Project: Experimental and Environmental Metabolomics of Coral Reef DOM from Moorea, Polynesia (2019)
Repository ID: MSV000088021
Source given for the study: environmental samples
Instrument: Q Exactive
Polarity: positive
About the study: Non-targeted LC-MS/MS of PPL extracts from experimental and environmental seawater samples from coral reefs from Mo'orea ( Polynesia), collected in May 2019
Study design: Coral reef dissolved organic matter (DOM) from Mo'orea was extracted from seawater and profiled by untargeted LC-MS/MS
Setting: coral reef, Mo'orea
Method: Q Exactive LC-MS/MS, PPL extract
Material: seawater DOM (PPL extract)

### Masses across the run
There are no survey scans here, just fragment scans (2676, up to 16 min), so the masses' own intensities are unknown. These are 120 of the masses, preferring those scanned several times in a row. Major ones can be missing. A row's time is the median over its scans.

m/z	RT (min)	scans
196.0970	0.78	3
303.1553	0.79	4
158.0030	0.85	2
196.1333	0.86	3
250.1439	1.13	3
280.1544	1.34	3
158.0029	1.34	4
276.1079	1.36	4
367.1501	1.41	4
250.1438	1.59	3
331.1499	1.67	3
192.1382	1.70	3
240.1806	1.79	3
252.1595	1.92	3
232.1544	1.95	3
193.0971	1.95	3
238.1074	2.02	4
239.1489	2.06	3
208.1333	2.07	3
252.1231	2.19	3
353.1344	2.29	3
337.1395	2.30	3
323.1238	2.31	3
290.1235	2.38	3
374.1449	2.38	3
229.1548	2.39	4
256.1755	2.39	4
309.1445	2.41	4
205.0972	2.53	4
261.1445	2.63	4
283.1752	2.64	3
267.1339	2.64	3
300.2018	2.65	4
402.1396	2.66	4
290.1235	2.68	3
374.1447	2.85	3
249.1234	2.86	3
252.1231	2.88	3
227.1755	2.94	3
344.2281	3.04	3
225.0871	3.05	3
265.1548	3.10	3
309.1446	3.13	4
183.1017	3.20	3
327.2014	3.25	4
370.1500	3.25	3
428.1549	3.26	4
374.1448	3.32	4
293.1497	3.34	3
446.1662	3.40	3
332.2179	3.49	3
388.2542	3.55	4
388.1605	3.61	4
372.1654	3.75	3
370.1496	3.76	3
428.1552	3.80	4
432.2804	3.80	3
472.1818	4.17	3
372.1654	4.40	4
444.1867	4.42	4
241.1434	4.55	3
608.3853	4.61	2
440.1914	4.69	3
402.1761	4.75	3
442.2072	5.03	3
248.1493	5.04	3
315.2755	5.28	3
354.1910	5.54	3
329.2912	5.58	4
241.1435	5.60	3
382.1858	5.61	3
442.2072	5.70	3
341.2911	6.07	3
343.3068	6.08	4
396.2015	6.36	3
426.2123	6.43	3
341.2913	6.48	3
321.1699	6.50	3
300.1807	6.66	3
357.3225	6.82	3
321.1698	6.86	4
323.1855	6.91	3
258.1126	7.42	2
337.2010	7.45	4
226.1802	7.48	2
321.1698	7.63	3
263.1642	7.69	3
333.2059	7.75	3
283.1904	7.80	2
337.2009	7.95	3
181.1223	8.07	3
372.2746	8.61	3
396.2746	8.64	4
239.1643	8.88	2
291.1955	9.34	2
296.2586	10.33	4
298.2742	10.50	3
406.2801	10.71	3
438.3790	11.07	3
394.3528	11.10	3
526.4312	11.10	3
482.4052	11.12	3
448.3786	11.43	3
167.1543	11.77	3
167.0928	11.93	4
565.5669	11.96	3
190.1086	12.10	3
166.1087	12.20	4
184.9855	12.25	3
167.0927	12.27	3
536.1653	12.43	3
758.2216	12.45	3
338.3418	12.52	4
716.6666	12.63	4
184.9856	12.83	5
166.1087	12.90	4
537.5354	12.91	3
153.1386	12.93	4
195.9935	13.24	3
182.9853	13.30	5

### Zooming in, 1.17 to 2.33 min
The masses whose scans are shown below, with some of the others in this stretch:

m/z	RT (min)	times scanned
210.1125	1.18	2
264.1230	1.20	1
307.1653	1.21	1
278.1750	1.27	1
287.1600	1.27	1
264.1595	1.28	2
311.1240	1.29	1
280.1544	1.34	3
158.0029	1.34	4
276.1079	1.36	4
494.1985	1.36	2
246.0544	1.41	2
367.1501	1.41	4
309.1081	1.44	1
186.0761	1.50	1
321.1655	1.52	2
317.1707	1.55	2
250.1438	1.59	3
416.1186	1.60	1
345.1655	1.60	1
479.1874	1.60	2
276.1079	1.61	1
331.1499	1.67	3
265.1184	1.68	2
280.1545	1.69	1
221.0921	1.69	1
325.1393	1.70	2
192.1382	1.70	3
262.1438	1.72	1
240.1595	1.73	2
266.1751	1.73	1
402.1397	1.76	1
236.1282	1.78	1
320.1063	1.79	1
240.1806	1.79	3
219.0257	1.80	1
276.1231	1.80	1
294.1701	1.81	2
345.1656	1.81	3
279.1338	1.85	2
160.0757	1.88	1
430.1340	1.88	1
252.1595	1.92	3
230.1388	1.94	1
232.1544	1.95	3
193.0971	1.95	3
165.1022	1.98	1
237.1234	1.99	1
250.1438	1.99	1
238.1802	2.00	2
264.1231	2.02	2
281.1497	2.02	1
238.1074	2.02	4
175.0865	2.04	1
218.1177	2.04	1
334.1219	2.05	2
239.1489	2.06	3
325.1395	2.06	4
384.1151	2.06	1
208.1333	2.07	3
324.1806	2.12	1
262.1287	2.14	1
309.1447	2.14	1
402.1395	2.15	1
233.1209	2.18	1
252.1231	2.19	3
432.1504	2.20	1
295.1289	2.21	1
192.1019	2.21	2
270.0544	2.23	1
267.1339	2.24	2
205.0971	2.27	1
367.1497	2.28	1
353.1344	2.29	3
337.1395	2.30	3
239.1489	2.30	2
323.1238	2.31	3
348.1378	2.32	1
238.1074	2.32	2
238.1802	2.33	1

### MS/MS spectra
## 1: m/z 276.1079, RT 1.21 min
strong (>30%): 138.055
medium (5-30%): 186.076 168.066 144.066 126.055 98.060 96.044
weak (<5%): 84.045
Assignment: [M+H-H2O]+ of C11H19NO8, probably N-Acetylmuramic Acid, CC(=O)NC1C(O)OC(CO)C(O)C1OC(C)C(=O)O.
Ranked candidates:
N-Acetylmuramic Acid, CC(=O)NC1C(O)OC(CO)C(O)C1OC(C)C(=O)O as [M+H-H2O]+, p=77%
CC(O)=NC1C2OCC(O2)C(O)C1OC(C)C(=O)O as [M+H]+, p=13%
none of these, p=10%
Assigned peaks:
96.044 = C5H6NO+
98.060 = C5H8NO+
126.055 = C6H8NO2+
138.055 = C7H8NO2+
144.066 = C6H10NO3+
168.066 = C8H10NO3+
186.076 = C8H12NO4+ (loss of C3H6O3)

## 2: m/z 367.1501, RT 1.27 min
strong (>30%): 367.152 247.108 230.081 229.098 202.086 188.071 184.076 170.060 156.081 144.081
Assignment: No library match. Formula candidates: C17H23N2O7+ 0.92. The first would be C17H22N2O7 as [M+H]+. If C17H23N2O7+: peaks explained: 247.108 C13H15N2O3+, 230.081 C13H12NO3+, 229.098 C13H13N2O2+, 202.086 C12H12NO2+, 188.071 C11H10NO2+, 184.076 C12H10NO+, 170.060 C11H8NO+, 156.081 C11H10N+, 144.081 C10H10N+.

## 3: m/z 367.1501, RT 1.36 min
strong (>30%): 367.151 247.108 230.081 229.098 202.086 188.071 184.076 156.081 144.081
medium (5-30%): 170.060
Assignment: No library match. Formula candidates: C17H23N2O7+ 0.92. The first would be C17H22N2O7 as [M+H]+. If C17H23N2O7+: peaks explained: 247.108 C13H15N2O3+, 230.081 C13H12NO3+, 229.098 C13H13N2O2+, 202.086 C12H12NO2+, 188.071 C11H10NO2+, 184.076 C12H10NO+, 170.060 C11H8NO+, 156.081 C11H10N+, 144.081 C10H10N+.

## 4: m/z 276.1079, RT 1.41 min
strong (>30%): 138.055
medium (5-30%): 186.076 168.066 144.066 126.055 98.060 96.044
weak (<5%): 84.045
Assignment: [M+H-H2O]+ of C11H19NO8, probably N-Acetylmuramic Acid, CC(=O)NC1C(O)OC(CO)C(O)C1OC(C)C(=O)O.
Ranked candidates:
N-Acetylmuramic Acid, CC(=O)NC1C(O)OC(CO)C(O)C1OC(C)C(=O)O as [M+H-H2O]+, p=77%
CC(O)=NC1C2OCC(O2)C(O)C1OC(C)C(=O)O as [M+H]+, p=13%
none of these, p=10%
Assigned peaks:
96.044 = C5H6NO+
98.060 = C5H8NO+
126.055 = C6H8NO2+
138.055 = C7H8NO2+
144.066 = C6H10NO3+
168.066 = C8H10NO3+
186.076 = C8H12NO4+ (loss of C3H6O3)

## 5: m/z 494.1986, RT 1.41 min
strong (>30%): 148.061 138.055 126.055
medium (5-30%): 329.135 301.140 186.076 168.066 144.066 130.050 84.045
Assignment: [M+H]+ of C19H31N3O12; a weak lead is CC(=O)NC1C(O)OC(CO)C(O)C1OC(C)C(=O)NC(C)C(=O)NC(CCC(=O)O)C(=O)O or something close to it.
Assigned peaks:
84.045 = C4H6NO+
126.055 = C6H8NO2+
130.050 = C5H8NO3+
138.055 = C7H8NO2+
144.066 = C6H10NO3+
148.061 = C5H10NO4+
168.066 = C8H10NO3+
186.076 = C8H12NO4+
301.140 = C13H21N2O6+
329.135 = C14H21N2O7+

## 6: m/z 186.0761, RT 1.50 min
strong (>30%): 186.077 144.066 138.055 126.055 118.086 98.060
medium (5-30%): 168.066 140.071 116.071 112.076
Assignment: Ion formula C8H12NO4+; adduct and structure open.
Assigned peaks:
98.060 = C5H8NO+ (loss of C3H4O3)
112.076 = C6H10NO+ (loss of C2H2O3)
116.071 = C5H10NO2+ (loss of C3H2O2)
126.055 = C6H8NO2+ (loss of C2H4O2)
138.055 = C7H8NO2+ (loss of CH4O2)
140.071 = C7H10NO2+ (loss of CH2O2)
144.066 = C6H10NO3+ (loss of C2H2O)
168.066 = C8H10NO3+ (loss of H2O)
186.077 = precursor

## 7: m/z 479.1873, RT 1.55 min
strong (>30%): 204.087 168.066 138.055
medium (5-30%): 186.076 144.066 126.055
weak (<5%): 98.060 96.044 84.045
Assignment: [M+H-H2O]+ of C19H32N2O13; probably (NAG)(NAM)-None, CC(=O)NC1C(OC2C(CO)OC(O)C(NC(C)=O)C2OC(C)C(=O)O)OC(CO)C(O)C1O or a near isomer.
Ranked candidates:
(NAG)(NAM)-None, CC(=O)NC1C(OC2C(CO)OC(O)C(NC(C)=O)C2OC(C)C(=O)O)OC(CO)C(O)C1O as [M+H-H2O]+, p=48%
(NAG)(anNAM)-None, CC(=O)NC1C(OC2C3COC(O3)C(NC(C)=O)C2OC(C)C(=O)O)OC(CO)C(O)C1O as [M+H]+, p=7%
beta-MurNAc-(1->4)-GlcpNAc, CC(=O)NC1C(O)OC(CO)C(OC2OC(CO)C(O)C(OC(C)C(=O)O)C2NC(C)=O)C1O as [M+H-H2O]+, p=7%
CC(=O)NC1C(OC(=O)C(C)OC2C(O)C(CO)OC(O)C2NC(C)=O)OC(CO)C(O)C1O as [M+H-H2O]+, p=3%
none of these, p=35%
Assigned peaks:
84.045 = C4H6NO+
98.060 = C5H8NO+
126.055 = C6H8NO2+
138.055 = C7H8NO2+
144.066 = C6H10NO3+
168.066 = C8H10NO3+
186.076 = C8H12NO4+
204.087 = C8H14NO5+

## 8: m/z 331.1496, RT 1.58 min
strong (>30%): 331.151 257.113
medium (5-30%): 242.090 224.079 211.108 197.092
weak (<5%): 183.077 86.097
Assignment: Ion C14H23N2O7+, likely [M+H]+ of C14H22N2O7; structure open.
Assigned peaks:
86.097 = C5H12N+
197.092 = C9H13N2O3+
211.108 = C10H15N2O3+
257.113 = C11H17N2O5+ (loss of C3H6O2)
331.151 = precursor

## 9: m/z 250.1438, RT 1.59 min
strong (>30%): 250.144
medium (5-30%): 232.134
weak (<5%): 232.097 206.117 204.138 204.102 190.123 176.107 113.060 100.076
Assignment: Ion formula C14H20NO3+; adduct and structure open.
Assigned peaks:
100.076 = C5H10NO+
113.060 = C6H9O2+
176.107 = C11H14NO+ (loss of C3H6O2)
190.123 = C12H16NO+ (loss of C2H4O2)
204.102 = C12H14NO2+ (loss of C2H6O)
204.138 = C13H18NO+ (loss of CH2O2)
206.117 = C12H16NO2+ (loss of C2H4O)
250.144 = precursor

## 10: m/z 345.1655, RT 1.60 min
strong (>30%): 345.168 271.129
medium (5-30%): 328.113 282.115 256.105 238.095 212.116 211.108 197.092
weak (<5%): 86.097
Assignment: Ion C15H25N2O7+, likely [M+H]+ of C15H24N2O7; structure open.
Assigned peaks:
86.097 = C5H12N+
197.092 = C9H13N2O3+
211.108 = C10H15N2O3+
212.116 = C10H16N2O3+•
256.105 = C11H16N2O5+•
271.129 = C12H19N2O5+ (loss of C3H6O2)
345.168 = precursor

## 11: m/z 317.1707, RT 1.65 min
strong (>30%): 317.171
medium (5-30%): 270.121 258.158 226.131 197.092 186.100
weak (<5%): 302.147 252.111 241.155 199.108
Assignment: Ion C14H25N2O6+, likely [M+H]+ of C14H24N2O6; structure open.
Assigned peaks:
197.092 = C9H13N2O3+
199.108 = C9H15N2O3+
226.131 = C11H18N2O3+•
241.155 = C12H21N2O3+ (loss of C2H4O3)
252.111 = C12H16N2O4+•
270.121 = C12H18N2O5+•
302.147 = C13H22N2O6+•
317.171 = precursor

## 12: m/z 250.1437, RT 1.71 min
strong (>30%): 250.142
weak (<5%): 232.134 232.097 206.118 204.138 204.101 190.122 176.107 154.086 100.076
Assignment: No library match. No confident formula. Precursor loses H2O to 232.134, CH2O2 to 204.138, C2H6O to 204.101, C2H4O2 to 190.122. Small ions: 154.086 C8H12NO2+, 100.076 C5H10NO+.

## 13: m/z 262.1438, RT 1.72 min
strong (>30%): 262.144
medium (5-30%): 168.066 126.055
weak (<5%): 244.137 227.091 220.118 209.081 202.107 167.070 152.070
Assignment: Ion formula C15H20NO3+; adduct and structure open.
Assigned peaks:
126.055 = C6H8NO2+
152.070 = C8H10NO2+
167.070 = C9H11O3+ (loss of C6H9N)
168.066 = C8H10NO3+ (loss of C7H10)
262.144 = precursor

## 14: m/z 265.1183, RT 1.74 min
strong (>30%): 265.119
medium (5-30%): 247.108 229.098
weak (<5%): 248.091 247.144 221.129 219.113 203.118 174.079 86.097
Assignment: Ion formula C13H17N2O4+; adduct and structure open.
Assigned peaks:
86.097 = C5H12N+
174.079 = C10H10N2O+•
203.118 = C12H15N2O+ (loss of CH2O3)
219.113 = C12H15N2O2+ (loss of CH2O2)
221.129 = C12H17N2O2+ (loss of CO2)
229.098 = C13H13N2O2+ (loss of 2 H2O)
247.108 = C13H15N2O3+ (loss of H2O)
248.091 = C13H14NO4+ (loss of NH3)
265.119 = precursor

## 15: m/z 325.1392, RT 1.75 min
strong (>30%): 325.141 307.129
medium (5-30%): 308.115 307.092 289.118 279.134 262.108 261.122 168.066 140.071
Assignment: Ion formula C15H21N2O6+; adduct and structure open.
Assigned peaks:
140.071 = C7H10NO2+
168.066 = C8H10NO3+
262.108 = C14H16NO4+ (loss of CH5NO2)
279.134 = C14H19N2O4+ (loss of CH2O2)
289.118 = C15H17N2O4+ (loss of 2 H2O)
307.129 = C15H19N2O5+ (loss of H2O)
325.141 = precursor

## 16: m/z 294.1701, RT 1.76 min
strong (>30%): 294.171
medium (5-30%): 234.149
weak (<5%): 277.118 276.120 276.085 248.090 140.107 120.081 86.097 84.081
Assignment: Ion formula C16H24NO4+; adduct and structure open. A better scan would help confirm this.
Assigned peaks:
84.081 = C5H10N+
86.097 = C5H12N+
120.081 = C8H10N+
140.107 = C8H14NO+
234.149 = C14H20NO2+ (loss of C2H4O2)
294.171 = precursor

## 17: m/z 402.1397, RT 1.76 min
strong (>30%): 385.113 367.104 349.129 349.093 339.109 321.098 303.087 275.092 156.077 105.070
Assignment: Ion formula C17H24NO10+; adduct and structure open.
Assigned peaks:
105.070 = C8H9+
275.092 = C15H15O5+
303.087 = C16H15O6+
321.098 = C16H17O7+
339.109 = C16H19O8+ (loss of CH5NO2)
349.093 = C17H17O8+ (loss of 2 H2O + NH3)
367.104 = C17H19O9+ (loss of H2O + NH3)
385.113 = C17H21O10+ (loss of NH3)

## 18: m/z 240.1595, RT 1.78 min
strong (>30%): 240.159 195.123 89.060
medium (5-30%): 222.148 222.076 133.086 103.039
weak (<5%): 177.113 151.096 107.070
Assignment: Ion formula C13H22NO3+; adduct and structure open. A better scan would help confirm this.
Assigned peaks:
103.039 = C4H7O3+
107.070 = C4H11O3+
240.159 = precursor

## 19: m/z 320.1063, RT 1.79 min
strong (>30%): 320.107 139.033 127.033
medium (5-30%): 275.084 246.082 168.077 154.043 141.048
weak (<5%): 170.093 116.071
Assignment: Ion C15H18N3O3S+, likely [M+H]+ of C15H17N3O3S; structure open.
Assigned peaks:
116.071 = C5H10NO2+
127.033 = C5H7N2S+
139.033 = C6H7N2S+
141.048 = C6H9N2S+
154.043 = C6H8N3S+
168.077 = C7H10N3O2+
170.093 = C7H12N3O2+
320.107 = precursor

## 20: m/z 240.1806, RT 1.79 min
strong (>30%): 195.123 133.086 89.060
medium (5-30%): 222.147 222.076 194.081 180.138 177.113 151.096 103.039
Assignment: Ion C10H26NO5+, likely [M+NH4]+ of C10H22O5; structure open. Likely class: Organooxygen compounds.
Ranked candidates for C10H22O5 [M+NH4]+:
3,6,9,12-Tetraoxatetradecan-1-ol, CCOCCOCCOCCOCCO, p=43%
none of these, p=57%
Assigned peaks:
89.060 = C4H9O2+
103.039 = C4H7O3+
151.096 = C6H15O4+ (loss of C4H11NO)
177.113 = C8H17O4+
195.123 = C8H19O5+ (loss of C2H7N)

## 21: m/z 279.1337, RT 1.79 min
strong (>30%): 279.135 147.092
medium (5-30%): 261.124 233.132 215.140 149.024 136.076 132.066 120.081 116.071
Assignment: Ion formula C14H19N2O4+; adduct and structure open.
Assigned peaks:
116.071 = C5H10NO2+
120.081 = C8H10N+
132.066 = C5H10NO3+
136.076 = C8H10NO+
147.092 = C9H11N2+
149.024 = C8H5O3+
261.124 = C14H17N2O3+ (loss of H2O)
279.135 = precursor

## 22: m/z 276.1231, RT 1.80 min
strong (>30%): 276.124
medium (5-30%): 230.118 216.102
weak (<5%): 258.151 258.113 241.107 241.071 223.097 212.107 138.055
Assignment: Ion formula C15H18NO4+; adduct and structure open.
Assigned peaks:
138.055 = C7H8NO2+
212.107 = C14H14NO+ (loss of CH2O2 + H2O)
216.102 = C13H14NO2+ (loss of C2H4O2)
223.097 = C12H15O4+ (loss of C3H3N)
230.118 = C14H16NO2+ (loss of CH2O2)
258.113 = C15H16NO3+ (loss of H2O)
276.124 = precursor

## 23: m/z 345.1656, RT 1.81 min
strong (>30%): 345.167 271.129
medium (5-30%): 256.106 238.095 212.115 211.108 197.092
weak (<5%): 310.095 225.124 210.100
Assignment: Ion C15H25N2O7+, likely [M+H]+ of C15H24N2O7; structure open. Likely class: Carboxylic acids and derivatives.
Assigned peaks:
197.092 = C9H13N2O3+
211.108 = C10H15N2O3+
212.115 = C10H16N2O3+•
225.124 = C11H17N2O3+
256.106 = C11H16N2O5+•
271.129 = C12H19N2O5+ (loss of C3H6O2)
345.167 = precursor

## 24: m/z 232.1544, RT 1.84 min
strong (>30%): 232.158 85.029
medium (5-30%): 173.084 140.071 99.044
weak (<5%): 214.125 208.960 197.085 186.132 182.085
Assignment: Ion formula C11H22NO4+; adduct and structure open. A better scan would help confirm this.
Assigned peaks:
85.029 = C4H5O2+
99.044 = C5H7O2+

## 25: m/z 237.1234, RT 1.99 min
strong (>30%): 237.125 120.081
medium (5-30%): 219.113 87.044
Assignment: Ion C12H17N2O3+, likely [M+H]+ of C12H16N2O3; structure open.
Ranked candidates for C12H16N2O3 [M+H]+:
2-(ethylcarbamoylamino)-3-phenylpropanoic acid, CCNC(=O)NC(Cc1ccccc1)C(=O)O, p=14%
Ala-phe, CC(N)C(=O)NC(Cc1ccccc1)C(=O)O, p=11%
beta-Ala-Phe, NCCC(=O)NC(Cc1ccccc1)C(=O)O, p=5%
none of these, p=70%
Assigned peaks:
87.044 = C4H7O2+
120.081 = C8H10N+
219.113 = C12H15N2O2+ (loss of H2O)
237.125 = precursor

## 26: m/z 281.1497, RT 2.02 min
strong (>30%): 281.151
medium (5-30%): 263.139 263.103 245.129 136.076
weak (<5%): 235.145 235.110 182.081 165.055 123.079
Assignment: Ion formula C14H21N2O4+; adduct and structure open.
Assigned peaks:
136.076 = C8H10NO+
165.055 = C9H9O3+
182.081 = C9H12NO3+ (loss of C5H9NO)
245.129 = C14H17N2O2+ (loss of 2 H2O)
263.139 = C14H19N2O3+ (loss of H2O)
281.151 = precursor

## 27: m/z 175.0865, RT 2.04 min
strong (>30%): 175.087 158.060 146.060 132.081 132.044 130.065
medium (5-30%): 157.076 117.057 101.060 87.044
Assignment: Ion C10H11N2O+, likely [M+H]+ of C10H10N2O; structure open.
Assigned peaks:
130.065 = C9H8N+ (loss of CH3NO)
132.044 = C8H6NO+ (loss of C2H5N)
132.081 = C9H10N+ (loss of HNCO)
146.060 = C9H8NO+ (loss of CH3N)
157.076 = C10H9N2+ (loss of H2O)
158.060 = C10H8NO+ (loss of NH3)
175.087 = precursor

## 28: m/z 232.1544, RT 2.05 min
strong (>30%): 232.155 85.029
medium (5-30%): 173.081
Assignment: acylcarnitine; CAR 4:0; C11H21NO4; [M+H]+.
Assigned peaks:
85.029 = C4H5O2+
173.081 = C8H13O4+ (loss of C3H9N)
232.155 = precursor

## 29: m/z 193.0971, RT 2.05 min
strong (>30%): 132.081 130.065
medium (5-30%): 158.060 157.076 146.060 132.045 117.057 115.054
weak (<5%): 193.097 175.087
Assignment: Ion C10H13N2O2+, likely [M+H]+ of C10H12N2O2; structure open.
Assigned peaks:
115.054 = C9H7+ (loss of CH6N2O2)
117.057 = C8H7N+•
130.065 = C9H8N+ (loss of CH5NO2)
132.045 = C8H6NO+ (loss of C2H7NO)
132.081 = C9H10N+ (loss of CH3NO2)
146.060 = C9H8NO+ (loss of CH5NO)
157.076 = C10H9N2+ (loss of 2 H2O)
158.060 = C10H8NO+ (loss of H2O + NH3)
175.087 = C10H11N2O+ (loss of H2O)
193.097 = precursor

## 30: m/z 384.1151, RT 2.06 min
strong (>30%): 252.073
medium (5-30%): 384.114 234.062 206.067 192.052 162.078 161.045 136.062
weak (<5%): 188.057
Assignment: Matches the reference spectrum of S-N6-succinyladenosine. Formula C14H17N5O8, ion [M+H]+, structure O=C(O)CC(Nc1ncnc2c1ncn2C1OC(CO)C(O)C1O)C(=O)O.
Assigned peaks:
136.062 = C5H6N5+ protonated adenine
162.078 = C7H8N5+
188.057 = C8H6N5O+
192.052 = C7H6N5O2+
206.067 = C8H8N5O2+
234.062 = C9H8N5O3+
252.073 = C9H10N5O4+ from *n1cnc2c(NC(CC(=O)O)C(=O)O)ncnc21
384.114 = precursor

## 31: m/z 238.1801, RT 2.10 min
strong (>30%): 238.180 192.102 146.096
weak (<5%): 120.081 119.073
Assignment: Best ion formula, uncertain: C14H24NO2+. This ion alone may not settle the call. Some main peaks are unassigned, so the spectrum may be mixed.

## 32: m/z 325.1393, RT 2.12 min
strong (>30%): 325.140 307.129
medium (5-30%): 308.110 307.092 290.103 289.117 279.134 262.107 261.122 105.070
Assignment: Ion formula C15H21N2O6+; adduct and structure open.
Assigned peaks:
105.070 = C8H9+
262.107 = C14H16NO4+ (loss of CH5NO2)
279.134 = C14H19N2O4+ (loss of CH2O2)
290.103 = C15H16NO5+ (loss of H2O + NH3)
307.129 = C15H19N2O5+ (loss of H2O)
325.140 = precursor

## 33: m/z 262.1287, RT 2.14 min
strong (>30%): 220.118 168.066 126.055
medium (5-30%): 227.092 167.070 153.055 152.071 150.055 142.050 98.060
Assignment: Ion formula C11H20NO6+; adduct and structure open.
Assigned peaks:
98.060 = C5H8NO+
126.055 = C6H8NO2+
142.050 = C6H8NO3+
150.055 = C8H8NO2+
152.071 = C8H10NO2+
153.055 = C8H9O3+
167.070 = C9H11O3+
168.066 = C8H10NO3+
220.118 = C9H18NO5+ (loss of C2H2O)
227.092 = C11H15O5+ (loss of H2O + NH3)

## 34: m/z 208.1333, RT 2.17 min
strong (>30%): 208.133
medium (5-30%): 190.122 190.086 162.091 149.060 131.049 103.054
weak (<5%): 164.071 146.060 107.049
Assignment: Ion formula C12H18NO2+; adduct and structure open.
Assigned peaks:
103.054 = C8H7+
107.049 = C7H7O+
131.049 = C9H7O+
146.060 = C9H8NO+
149.060 = C9H9O2+ (loss of C3H9N)
162.091 = C10H12NO+ (loss of C2H6O)
164.071 = C9H10NO2+ (loss of C3H8)
190.122 = C12H16NO+ (loss of H2O)
208.133 = precursor

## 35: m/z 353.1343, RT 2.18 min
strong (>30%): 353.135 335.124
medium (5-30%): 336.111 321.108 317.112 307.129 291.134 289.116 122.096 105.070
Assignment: Best ion formula, uncertain: C16H21N2O7+.
Assigned peaks:
105.070 = C8H9+
122.096 = C8H12N+
289.116 = C12H19NO7+•
291.134 = C15H19N2O4+ (loss of CH2O3)
307.129 = C15H19N2O5+ (loss of CH2O2)
321.108 = C15H17N2O6+ (loss of CH4O)
335.124 = C16H19N2O6+ (loss of H2O)
353.135 = precursor

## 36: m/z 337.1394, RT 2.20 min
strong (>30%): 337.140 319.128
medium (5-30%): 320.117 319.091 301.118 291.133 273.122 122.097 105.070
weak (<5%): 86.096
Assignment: Ion C16H21N2O6+, likely [M+H]+ of C16H20N2O6; structure open.
Assigned peaks:
86.096 = C5H12N+
105.070 = C8H9+
122.097 = C8H12N+
301.118 = C16H17N2O4+ (loss of 2 H2O)
319.128 = C16H19N2O5+ (loss of H2O)
337.140 = precursor

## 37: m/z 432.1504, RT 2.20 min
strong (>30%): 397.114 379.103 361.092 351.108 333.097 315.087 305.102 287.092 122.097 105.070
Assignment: Ion formula C18H26NO11+; adduct and structure open.
Assigned peaks:
105.070 = C8H9+
287.092 = C16H15O5+
305.102 = C16H17O6+
315.087 = C17H15O6+
333.097 = C17H17O7+
351.108 = C17H19O8+
361.092 = C18H17O8+
379.103 = C18H19O9+ (loss of 2 H2O + NH3)
397.114 = C18H21O10+ (loss of H2O + NH3)

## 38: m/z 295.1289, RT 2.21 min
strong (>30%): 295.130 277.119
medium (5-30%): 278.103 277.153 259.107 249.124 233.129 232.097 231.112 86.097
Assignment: Ion C14H19N2O5+, likely [M+H]+ of C14H18N2O5; structure open.
Assigned peaks:
86.097 = C5H12N+
231.112 = C13H15N2O2+ (loss of CH2O2 + H2O)
232.097 = C13H14NO3+ (loss of CH5NO2)
233.129 = C13H17N2O2+ (loss of CH2O3)
249.124 = C13H17N2O3+ (loss of CH2O2)
259.107 = C14H15N2O3+ (loss of 2 H2O)
277.119 = C14H17N2O4+ (loss of H2O)
278.103 = C14H16NO5+ (loss of NH3)
295.130 = precursor

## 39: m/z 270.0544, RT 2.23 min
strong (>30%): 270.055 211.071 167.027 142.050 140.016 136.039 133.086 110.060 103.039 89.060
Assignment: Best ion formula, uncertain: C10H12N3O4S+.
Assigned peaks:
89.060 = C4H9O2+
103.039 = C4H7O3+
110.060 = C6H8NO+
136.039 = C7H6NO2+
140.016 = C6H6NOS+
142.050 = C6H8NO3+
167.027 = C7H7N2OS+
211.071 = C9H11N2O4+ (loss of CHNS)
270.055 = precursor

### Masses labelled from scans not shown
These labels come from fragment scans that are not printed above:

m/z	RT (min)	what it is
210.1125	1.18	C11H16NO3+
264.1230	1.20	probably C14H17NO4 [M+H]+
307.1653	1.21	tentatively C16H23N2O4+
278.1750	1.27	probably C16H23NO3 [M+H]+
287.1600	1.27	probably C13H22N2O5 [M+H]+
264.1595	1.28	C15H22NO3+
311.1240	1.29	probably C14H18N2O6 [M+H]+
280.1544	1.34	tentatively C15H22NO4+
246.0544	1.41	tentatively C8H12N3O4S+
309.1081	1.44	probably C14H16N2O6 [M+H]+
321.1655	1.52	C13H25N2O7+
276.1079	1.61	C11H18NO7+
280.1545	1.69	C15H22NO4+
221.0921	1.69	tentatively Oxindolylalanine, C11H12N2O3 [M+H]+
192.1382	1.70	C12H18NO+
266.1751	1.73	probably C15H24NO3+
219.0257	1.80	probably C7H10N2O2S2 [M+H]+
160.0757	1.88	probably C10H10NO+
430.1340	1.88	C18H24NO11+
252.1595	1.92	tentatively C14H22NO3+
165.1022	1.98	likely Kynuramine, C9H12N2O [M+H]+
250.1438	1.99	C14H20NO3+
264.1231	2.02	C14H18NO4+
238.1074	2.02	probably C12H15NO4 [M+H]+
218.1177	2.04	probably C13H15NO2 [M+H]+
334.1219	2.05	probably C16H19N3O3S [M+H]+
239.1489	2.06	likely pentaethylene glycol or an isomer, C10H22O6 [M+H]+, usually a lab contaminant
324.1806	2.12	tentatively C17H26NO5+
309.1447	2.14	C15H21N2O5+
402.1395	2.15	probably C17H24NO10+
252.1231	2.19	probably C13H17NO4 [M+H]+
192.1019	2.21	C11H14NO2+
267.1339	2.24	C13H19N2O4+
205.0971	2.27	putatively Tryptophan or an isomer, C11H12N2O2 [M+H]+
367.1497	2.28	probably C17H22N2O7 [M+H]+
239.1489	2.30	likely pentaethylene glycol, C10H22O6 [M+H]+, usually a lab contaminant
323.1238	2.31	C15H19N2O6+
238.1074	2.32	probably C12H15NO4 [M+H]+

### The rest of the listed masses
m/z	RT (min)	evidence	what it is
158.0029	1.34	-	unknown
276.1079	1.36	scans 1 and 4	likely N-Acetylmuramic Acid, C11H19NO8 [M+H-H2O]+
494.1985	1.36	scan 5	tentatively CC(=O)NC1C(O)OC(CO)C(O)C1OC(C)C(=O)NC(C)C(=O)NC(CCC(=O)O)C(=O)O or an isomer, C19H31N3O12 [M+H]+
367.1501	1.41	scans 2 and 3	unknown
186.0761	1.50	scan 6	C8H12NO4+
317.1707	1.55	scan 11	probably C14H24N2O6 [M+H]+
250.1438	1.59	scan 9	C14H20NO3+
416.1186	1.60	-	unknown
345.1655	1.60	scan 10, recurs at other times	probably C15H24N2O7 [M+H]+ (perhaps background, or a peak's tail)
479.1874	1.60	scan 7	likely (NAG)(NAM)-None or an isomer, C19H32N2O13 [M+H-H2O]+
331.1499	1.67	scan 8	probably C14H22N2O7 [M+H]+
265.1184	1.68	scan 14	C13H17N2O4+
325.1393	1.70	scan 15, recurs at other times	C15H21N2O6+ (perhaps background, or a peak's tail)
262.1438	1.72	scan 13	C15H20NO3+
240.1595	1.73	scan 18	probably C13H22NO3+
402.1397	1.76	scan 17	C17H24NO10+
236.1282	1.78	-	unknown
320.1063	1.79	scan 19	probably C15H17N3O3S [M+H]+
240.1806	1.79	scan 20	probably C10H22O5 [M+NH4]+
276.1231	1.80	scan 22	C15H18NO4+
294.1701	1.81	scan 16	probably C16H24NO4+
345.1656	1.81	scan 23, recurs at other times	probably C15H24N2O7 [M+H]+ (perhaps background, or a peak's tail)
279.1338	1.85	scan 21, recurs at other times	C14H19N2O4+ (perhaps background, or a peak's tail)
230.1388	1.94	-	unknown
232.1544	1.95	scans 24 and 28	CAR 4:0, C11H21NO4 [M+H]+
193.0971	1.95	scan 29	probably C10H12N2O2 [M+H]+
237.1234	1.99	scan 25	probably C12H16N2O3 [M+H]+
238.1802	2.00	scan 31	tentatively C14H24NO2+ (the spectrum may be mixed)
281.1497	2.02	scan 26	C14H21N2O4+
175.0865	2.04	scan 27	probably C10H10N2O [M+H]+
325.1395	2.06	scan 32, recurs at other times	C15H21N2O6+ (perhaps background, or a peak's tail)
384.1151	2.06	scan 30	putatively S-N6-succinyladenosine, C14H17N5O8 [M+H]+
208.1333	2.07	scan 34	C12H18NO2+
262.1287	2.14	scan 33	C11H20NO6+
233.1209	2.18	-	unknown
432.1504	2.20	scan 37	C18H26NO11+
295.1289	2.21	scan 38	probably C14H18N2O5 [M+H]+
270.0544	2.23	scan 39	tentatively C10H12N3O4S+
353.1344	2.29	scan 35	tentatively C16H21N2O7+
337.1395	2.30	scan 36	probably C16H20N2O6 [M+H]+
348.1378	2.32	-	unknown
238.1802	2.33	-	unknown